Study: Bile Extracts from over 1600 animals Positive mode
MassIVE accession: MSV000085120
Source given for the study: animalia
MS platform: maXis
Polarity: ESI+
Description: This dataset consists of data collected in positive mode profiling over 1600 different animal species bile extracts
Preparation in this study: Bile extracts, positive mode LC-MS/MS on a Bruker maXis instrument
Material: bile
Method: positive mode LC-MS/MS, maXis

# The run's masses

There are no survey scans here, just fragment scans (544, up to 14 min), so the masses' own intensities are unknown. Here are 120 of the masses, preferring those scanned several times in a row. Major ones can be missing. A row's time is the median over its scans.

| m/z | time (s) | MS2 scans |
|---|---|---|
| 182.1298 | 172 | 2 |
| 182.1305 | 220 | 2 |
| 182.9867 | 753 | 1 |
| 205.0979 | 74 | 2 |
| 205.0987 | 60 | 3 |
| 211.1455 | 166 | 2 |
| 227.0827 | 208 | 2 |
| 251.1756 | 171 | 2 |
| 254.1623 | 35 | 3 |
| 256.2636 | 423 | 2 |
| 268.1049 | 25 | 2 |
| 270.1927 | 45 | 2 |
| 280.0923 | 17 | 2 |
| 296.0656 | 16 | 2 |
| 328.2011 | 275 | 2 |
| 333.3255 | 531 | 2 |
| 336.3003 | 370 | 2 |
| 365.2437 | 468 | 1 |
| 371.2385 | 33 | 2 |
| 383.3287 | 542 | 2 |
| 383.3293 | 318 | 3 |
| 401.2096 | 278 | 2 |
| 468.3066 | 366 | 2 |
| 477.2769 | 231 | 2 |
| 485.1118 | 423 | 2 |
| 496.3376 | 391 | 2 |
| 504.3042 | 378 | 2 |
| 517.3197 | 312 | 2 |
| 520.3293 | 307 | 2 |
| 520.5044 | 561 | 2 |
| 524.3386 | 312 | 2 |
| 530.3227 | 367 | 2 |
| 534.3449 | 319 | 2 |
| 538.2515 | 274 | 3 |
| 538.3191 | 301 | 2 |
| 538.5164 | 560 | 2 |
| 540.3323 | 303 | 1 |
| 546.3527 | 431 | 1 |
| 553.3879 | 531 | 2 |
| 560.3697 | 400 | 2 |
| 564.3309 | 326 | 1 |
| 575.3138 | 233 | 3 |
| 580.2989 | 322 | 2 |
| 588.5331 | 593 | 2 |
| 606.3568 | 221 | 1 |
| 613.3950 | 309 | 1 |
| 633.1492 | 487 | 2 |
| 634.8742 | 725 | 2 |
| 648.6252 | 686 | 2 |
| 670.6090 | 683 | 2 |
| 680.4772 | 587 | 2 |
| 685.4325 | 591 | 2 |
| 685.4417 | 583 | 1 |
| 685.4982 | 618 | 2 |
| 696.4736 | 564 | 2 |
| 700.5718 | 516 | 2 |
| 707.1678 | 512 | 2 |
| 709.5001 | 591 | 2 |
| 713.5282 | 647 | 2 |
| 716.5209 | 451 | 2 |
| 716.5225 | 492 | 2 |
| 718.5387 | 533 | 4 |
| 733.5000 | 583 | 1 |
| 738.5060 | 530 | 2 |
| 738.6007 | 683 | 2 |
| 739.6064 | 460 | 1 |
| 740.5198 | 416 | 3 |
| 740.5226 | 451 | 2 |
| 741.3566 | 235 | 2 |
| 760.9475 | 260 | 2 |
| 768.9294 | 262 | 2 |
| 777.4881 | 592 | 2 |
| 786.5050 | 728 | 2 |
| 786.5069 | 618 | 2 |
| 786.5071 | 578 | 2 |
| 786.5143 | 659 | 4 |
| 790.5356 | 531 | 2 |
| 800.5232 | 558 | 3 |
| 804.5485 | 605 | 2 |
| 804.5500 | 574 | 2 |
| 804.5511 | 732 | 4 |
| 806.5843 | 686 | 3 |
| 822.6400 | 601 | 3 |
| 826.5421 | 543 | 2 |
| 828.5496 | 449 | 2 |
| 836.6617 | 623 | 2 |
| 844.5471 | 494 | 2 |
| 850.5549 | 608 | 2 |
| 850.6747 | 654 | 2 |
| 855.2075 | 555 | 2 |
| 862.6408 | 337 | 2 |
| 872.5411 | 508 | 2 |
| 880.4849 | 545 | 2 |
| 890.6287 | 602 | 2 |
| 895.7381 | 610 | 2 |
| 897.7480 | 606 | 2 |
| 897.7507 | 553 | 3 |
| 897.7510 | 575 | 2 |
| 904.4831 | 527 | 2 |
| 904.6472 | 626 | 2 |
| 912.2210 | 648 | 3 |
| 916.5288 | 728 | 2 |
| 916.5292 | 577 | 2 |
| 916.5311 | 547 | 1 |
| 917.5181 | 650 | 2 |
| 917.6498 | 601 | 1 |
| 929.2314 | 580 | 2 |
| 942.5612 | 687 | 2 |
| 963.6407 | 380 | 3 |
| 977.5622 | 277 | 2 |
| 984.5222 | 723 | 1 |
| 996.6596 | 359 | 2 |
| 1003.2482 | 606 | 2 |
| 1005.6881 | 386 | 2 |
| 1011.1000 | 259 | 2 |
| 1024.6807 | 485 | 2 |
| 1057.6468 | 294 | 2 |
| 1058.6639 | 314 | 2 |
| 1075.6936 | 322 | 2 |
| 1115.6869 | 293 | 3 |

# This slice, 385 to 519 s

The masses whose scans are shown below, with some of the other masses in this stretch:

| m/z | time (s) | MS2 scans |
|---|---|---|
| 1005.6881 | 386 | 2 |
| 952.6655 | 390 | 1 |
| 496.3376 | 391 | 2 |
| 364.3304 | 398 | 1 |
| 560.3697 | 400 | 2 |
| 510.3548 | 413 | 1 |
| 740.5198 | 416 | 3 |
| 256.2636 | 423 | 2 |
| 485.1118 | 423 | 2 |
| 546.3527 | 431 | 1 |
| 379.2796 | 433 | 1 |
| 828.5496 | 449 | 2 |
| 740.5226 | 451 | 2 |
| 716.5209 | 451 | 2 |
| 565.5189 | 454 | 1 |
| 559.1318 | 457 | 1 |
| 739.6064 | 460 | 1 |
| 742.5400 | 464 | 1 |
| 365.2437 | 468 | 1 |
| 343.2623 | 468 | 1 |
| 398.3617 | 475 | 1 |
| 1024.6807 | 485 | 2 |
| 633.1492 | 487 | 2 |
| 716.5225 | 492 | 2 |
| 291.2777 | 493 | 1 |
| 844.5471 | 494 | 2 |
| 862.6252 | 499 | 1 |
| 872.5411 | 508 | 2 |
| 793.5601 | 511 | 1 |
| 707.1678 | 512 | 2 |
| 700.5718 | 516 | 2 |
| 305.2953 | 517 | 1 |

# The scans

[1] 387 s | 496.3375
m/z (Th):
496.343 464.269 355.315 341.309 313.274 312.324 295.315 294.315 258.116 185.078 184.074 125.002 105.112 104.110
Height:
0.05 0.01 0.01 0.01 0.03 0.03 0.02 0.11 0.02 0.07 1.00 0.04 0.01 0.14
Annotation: Peaks explained: 294.315 C20H40N+, 184.074 C5H15NO4P+. Ion formula C24H51NO7P+; adduct and structure open. Estimated probability 0.99. Likely class: Glycerophospholipids.

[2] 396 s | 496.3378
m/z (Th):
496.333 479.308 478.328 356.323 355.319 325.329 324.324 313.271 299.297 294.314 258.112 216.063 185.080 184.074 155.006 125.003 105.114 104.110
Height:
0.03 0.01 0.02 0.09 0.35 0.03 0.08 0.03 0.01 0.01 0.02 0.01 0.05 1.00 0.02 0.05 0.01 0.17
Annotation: Losses from the precursor: C2H8NO4P to 355.319. Ion formula C24H51NO7P+; adduct and structure open. A better scan would help confirm this. Estimated probability 0.96.

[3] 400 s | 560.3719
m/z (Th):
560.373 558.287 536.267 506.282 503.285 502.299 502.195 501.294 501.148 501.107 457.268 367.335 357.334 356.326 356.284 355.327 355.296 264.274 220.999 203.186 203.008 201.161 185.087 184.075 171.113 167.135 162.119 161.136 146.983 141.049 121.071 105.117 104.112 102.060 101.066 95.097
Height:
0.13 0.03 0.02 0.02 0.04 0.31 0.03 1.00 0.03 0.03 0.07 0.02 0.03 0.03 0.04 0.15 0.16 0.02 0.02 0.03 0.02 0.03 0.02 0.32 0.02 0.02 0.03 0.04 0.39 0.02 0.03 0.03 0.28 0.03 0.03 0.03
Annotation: Assigned product ions: 501.294 C24H47NaO7P+, 457.268 C22H43NaO6P+, 355.296 C25H39O+. C27H56NNaO7P+; most likely C27H56NO7P as [M+Na]+. No structure assigned. Estimated probability 0.94. Likely class: Glycerophospholipids.

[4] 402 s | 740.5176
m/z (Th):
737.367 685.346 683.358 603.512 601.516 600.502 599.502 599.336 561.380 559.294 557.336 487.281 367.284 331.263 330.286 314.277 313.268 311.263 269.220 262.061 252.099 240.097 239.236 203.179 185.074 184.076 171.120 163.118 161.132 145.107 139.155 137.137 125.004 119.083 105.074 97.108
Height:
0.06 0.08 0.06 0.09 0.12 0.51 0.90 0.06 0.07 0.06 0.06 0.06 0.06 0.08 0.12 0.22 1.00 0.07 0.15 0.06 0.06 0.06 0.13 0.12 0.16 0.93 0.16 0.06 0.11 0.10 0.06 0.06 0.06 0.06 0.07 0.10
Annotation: Assigned ions: 600.502 C38H66NO4+, 239.236 C16H31O+, 184.076 C12H10NO+. Ion formula C41H75NO8P+; adduct and structure open. Estimated probability 1.00. Likely class: Glycerophospholipids.

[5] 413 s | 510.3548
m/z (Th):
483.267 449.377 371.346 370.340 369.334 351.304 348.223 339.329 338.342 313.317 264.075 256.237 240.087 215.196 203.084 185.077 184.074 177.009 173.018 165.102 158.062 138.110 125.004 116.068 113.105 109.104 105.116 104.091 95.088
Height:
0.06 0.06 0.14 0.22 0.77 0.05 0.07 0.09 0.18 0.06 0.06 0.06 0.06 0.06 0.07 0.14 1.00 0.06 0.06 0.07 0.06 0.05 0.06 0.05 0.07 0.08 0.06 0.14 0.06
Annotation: Losses from the precursor: C2H8NO4P to 369.334. Peaks explained: 369.334 C23H45O3+, 351.304 C19H44O3P+, 339.329 C22H43O2+, 338.342 C22H44NO+, 158.062 C10H8NO+. Best ion formula, uncertain: C25H53NO7P+. Estimated probability 0.80.

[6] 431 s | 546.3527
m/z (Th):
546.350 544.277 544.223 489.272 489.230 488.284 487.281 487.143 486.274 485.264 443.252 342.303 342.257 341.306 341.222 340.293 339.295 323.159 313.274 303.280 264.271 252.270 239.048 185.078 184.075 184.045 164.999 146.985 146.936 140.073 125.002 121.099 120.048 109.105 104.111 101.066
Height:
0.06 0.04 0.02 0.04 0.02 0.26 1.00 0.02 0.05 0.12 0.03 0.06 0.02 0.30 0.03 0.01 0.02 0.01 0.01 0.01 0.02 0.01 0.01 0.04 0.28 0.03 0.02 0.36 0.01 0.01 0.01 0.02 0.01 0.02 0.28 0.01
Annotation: Neutral losses: C3H9N (trimethylamine) to 487.281. [M+Na]+ of C26H54NO7P. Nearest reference: LPC 18:0; the fit is partial. (lysophosphatidylcholine)

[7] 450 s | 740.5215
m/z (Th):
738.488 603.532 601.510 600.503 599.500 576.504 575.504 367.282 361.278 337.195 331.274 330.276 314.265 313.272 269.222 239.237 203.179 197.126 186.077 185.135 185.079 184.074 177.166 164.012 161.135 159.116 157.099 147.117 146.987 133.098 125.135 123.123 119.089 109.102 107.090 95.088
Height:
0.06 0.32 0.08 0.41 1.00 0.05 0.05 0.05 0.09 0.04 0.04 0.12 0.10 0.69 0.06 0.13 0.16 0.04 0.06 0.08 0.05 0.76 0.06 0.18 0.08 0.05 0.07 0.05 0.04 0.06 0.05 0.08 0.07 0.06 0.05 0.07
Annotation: Fragments: 313.272 C19H37O3+, 239.237 C16H31O+, 203.179 C15H23+. Ion formula C41H75NO8P+; adduct and structure open. Estimated probability 0.99. Likely class: Glycerophospholipids.

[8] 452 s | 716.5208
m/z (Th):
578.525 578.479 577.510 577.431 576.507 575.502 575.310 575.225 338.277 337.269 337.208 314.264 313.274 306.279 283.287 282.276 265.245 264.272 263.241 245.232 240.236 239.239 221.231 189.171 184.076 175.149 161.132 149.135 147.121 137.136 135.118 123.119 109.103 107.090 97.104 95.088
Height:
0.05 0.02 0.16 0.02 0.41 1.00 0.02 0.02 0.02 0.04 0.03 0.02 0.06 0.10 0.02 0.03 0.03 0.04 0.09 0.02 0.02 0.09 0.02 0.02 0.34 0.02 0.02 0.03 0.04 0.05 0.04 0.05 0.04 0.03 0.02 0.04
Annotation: Assigned product ions: 306.279 C20H36NO+, 263.241 C18H31O+, 239.239 C16H31O+. Ion formula C39H75NO8P+; adduct and structure open. Estimated probability 1.00. Likely class: Glycerophospholipids.

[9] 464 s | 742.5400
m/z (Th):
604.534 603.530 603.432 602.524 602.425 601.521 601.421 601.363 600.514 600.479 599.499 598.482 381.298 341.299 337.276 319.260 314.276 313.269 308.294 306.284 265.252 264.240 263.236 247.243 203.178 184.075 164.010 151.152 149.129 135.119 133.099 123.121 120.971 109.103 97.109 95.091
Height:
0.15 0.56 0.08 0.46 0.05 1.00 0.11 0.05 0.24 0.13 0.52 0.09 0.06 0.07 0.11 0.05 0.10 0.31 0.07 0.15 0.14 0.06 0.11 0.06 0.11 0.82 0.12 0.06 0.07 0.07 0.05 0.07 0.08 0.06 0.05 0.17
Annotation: Peaks explained: 601.521 C39H69O4+, 600.514 C35H71NO4P+, 265.252 C18H33O+. Ion formula C41H77NO8P+; adduct and structure open. Estimated probability 0.99. Likely class: Glycerophospholipids.

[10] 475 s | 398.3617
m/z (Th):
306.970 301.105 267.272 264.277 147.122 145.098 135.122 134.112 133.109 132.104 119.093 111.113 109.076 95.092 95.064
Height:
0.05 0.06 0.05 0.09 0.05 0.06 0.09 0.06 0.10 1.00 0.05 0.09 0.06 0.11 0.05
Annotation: Best ion formula, uncertain: C24H48NO3+. Much of the strong signal is not assigned to this ion.

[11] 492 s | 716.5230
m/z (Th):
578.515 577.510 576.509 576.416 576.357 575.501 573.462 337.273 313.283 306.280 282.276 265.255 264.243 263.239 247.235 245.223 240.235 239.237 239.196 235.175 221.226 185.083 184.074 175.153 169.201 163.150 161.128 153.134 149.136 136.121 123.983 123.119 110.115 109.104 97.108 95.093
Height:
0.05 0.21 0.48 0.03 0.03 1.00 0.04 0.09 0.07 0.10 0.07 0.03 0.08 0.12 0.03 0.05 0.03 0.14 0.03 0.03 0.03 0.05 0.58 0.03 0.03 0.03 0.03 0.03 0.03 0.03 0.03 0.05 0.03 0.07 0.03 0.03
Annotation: Peaks explained: 576.509 C33H71NO4P+, 239.237 C16H31O+, 184.074 C5H15NO4P+. Ion formula C39H75NO8P+; adduct and structure open. Estimated probability 1.00. Likely class: Glycerophospholipids.

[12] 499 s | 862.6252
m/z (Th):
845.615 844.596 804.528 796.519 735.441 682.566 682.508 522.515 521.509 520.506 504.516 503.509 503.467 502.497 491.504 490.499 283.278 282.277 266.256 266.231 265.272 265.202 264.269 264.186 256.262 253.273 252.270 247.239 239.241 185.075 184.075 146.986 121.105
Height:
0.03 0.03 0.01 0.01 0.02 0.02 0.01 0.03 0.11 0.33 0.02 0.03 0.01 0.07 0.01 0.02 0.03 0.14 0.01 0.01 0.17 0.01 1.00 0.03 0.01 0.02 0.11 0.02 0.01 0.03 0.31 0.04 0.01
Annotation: Characteristic ions: 264.269 d18:1 sphingoid base. Lipid Hex2Cer 18:1;O2/16:0 (C46H87NO13, [M+H]+), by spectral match. Belongs to dihexosylceramide.

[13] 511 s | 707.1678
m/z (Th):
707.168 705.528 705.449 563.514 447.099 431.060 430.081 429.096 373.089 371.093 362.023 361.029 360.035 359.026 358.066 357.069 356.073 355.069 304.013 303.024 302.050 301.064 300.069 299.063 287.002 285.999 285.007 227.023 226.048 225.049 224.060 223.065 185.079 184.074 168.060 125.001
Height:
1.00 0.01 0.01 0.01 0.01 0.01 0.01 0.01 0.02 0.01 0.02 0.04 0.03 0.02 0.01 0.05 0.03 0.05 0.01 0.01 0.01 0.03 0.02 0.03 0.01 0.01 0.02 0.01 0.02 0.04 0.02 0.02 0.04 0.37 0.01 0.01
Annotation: Likely siloxane background ion. A better scan would help confirm this. Estimated probability 0.92.

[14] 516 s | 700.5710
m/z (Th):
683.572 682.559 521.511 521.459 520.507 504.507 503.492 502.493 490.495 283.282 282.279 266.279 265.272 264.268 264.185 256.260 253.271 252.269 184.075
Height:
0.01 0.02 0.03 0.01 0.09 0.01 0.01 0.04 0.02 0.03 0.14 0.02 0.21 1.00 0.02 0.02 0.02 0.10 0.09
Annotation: The fragments point to hexosylceramide: HexCer 18:1;O2/16:0, C40H77NO8, [M+H]+.

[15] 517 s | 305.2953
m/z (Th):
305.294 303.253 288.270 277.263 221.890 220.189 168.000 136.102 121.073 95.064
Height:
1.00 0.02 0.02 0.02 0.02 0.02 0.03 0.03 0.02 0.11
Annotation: Losses from the precursor: NH3 to 288.270. Ion formula C20H37N2+; adduct and structure open. A better scan would help confirm this.

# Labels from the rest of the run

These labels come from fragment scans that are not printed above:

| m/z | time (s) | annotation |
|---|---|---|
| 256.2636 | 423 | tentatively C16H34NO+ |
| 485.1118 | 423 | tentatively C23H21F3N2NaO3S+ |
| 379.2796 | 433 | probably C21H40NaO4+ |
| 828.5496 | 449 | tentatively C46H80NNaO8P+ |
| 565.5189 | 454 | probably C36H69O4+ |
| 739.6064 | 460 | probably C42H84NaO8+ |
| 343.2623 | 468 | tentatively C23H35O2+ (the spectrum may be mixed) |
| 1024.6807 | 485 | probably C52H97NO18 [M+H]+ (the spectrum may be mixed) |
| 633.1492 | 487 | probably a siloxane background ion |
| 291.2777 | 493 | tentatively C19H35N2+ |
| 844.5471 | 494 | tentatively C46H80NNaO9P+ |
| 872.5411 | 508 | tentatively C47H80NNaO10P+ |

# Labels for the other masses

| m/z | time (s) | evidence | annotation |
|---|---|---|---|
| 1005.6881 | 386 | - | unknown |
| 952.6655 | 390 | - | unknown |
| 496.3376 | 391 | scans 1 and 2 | C24H51NO7P+ |
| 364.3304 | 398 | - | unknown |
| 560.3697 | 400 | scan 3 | probably C27H56NO7P [M+Na]+ |
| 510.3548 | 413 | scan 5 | tentatively C25H53NO7P+ |
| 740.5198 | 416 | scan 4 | C41H75NO8P+ |
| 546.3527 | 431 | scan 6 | tentatively LPC 18:0 or an isomer, C26H54NO7P [M+Na]+ |
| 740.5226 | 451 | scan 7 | C41H75NO8P+ |
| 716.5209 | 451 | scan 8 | C39H75NO8P+ |
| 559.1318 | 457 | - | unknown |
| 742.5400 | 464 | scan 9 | C41H77NO8P+ |
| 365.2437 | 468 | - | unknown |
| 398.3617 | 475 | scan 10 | tentatively C24H48NO3+ (the spectrum may be mixed) |
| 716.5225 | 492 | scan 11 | C39H75NO8P+ |
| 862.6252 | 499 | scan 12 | putatively Hex2Cer 18:1;O2/16:0, C46H87NO13 [M+H]+ |
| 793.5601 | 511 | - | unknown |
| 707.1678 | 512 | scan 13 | probably a siloxane background ion |
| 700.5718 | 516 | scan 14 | HexCer 18:1;O2/16:0, C40H77NO8 [M+H]+ |
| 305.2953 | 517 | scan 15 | probably C20H37N2+ |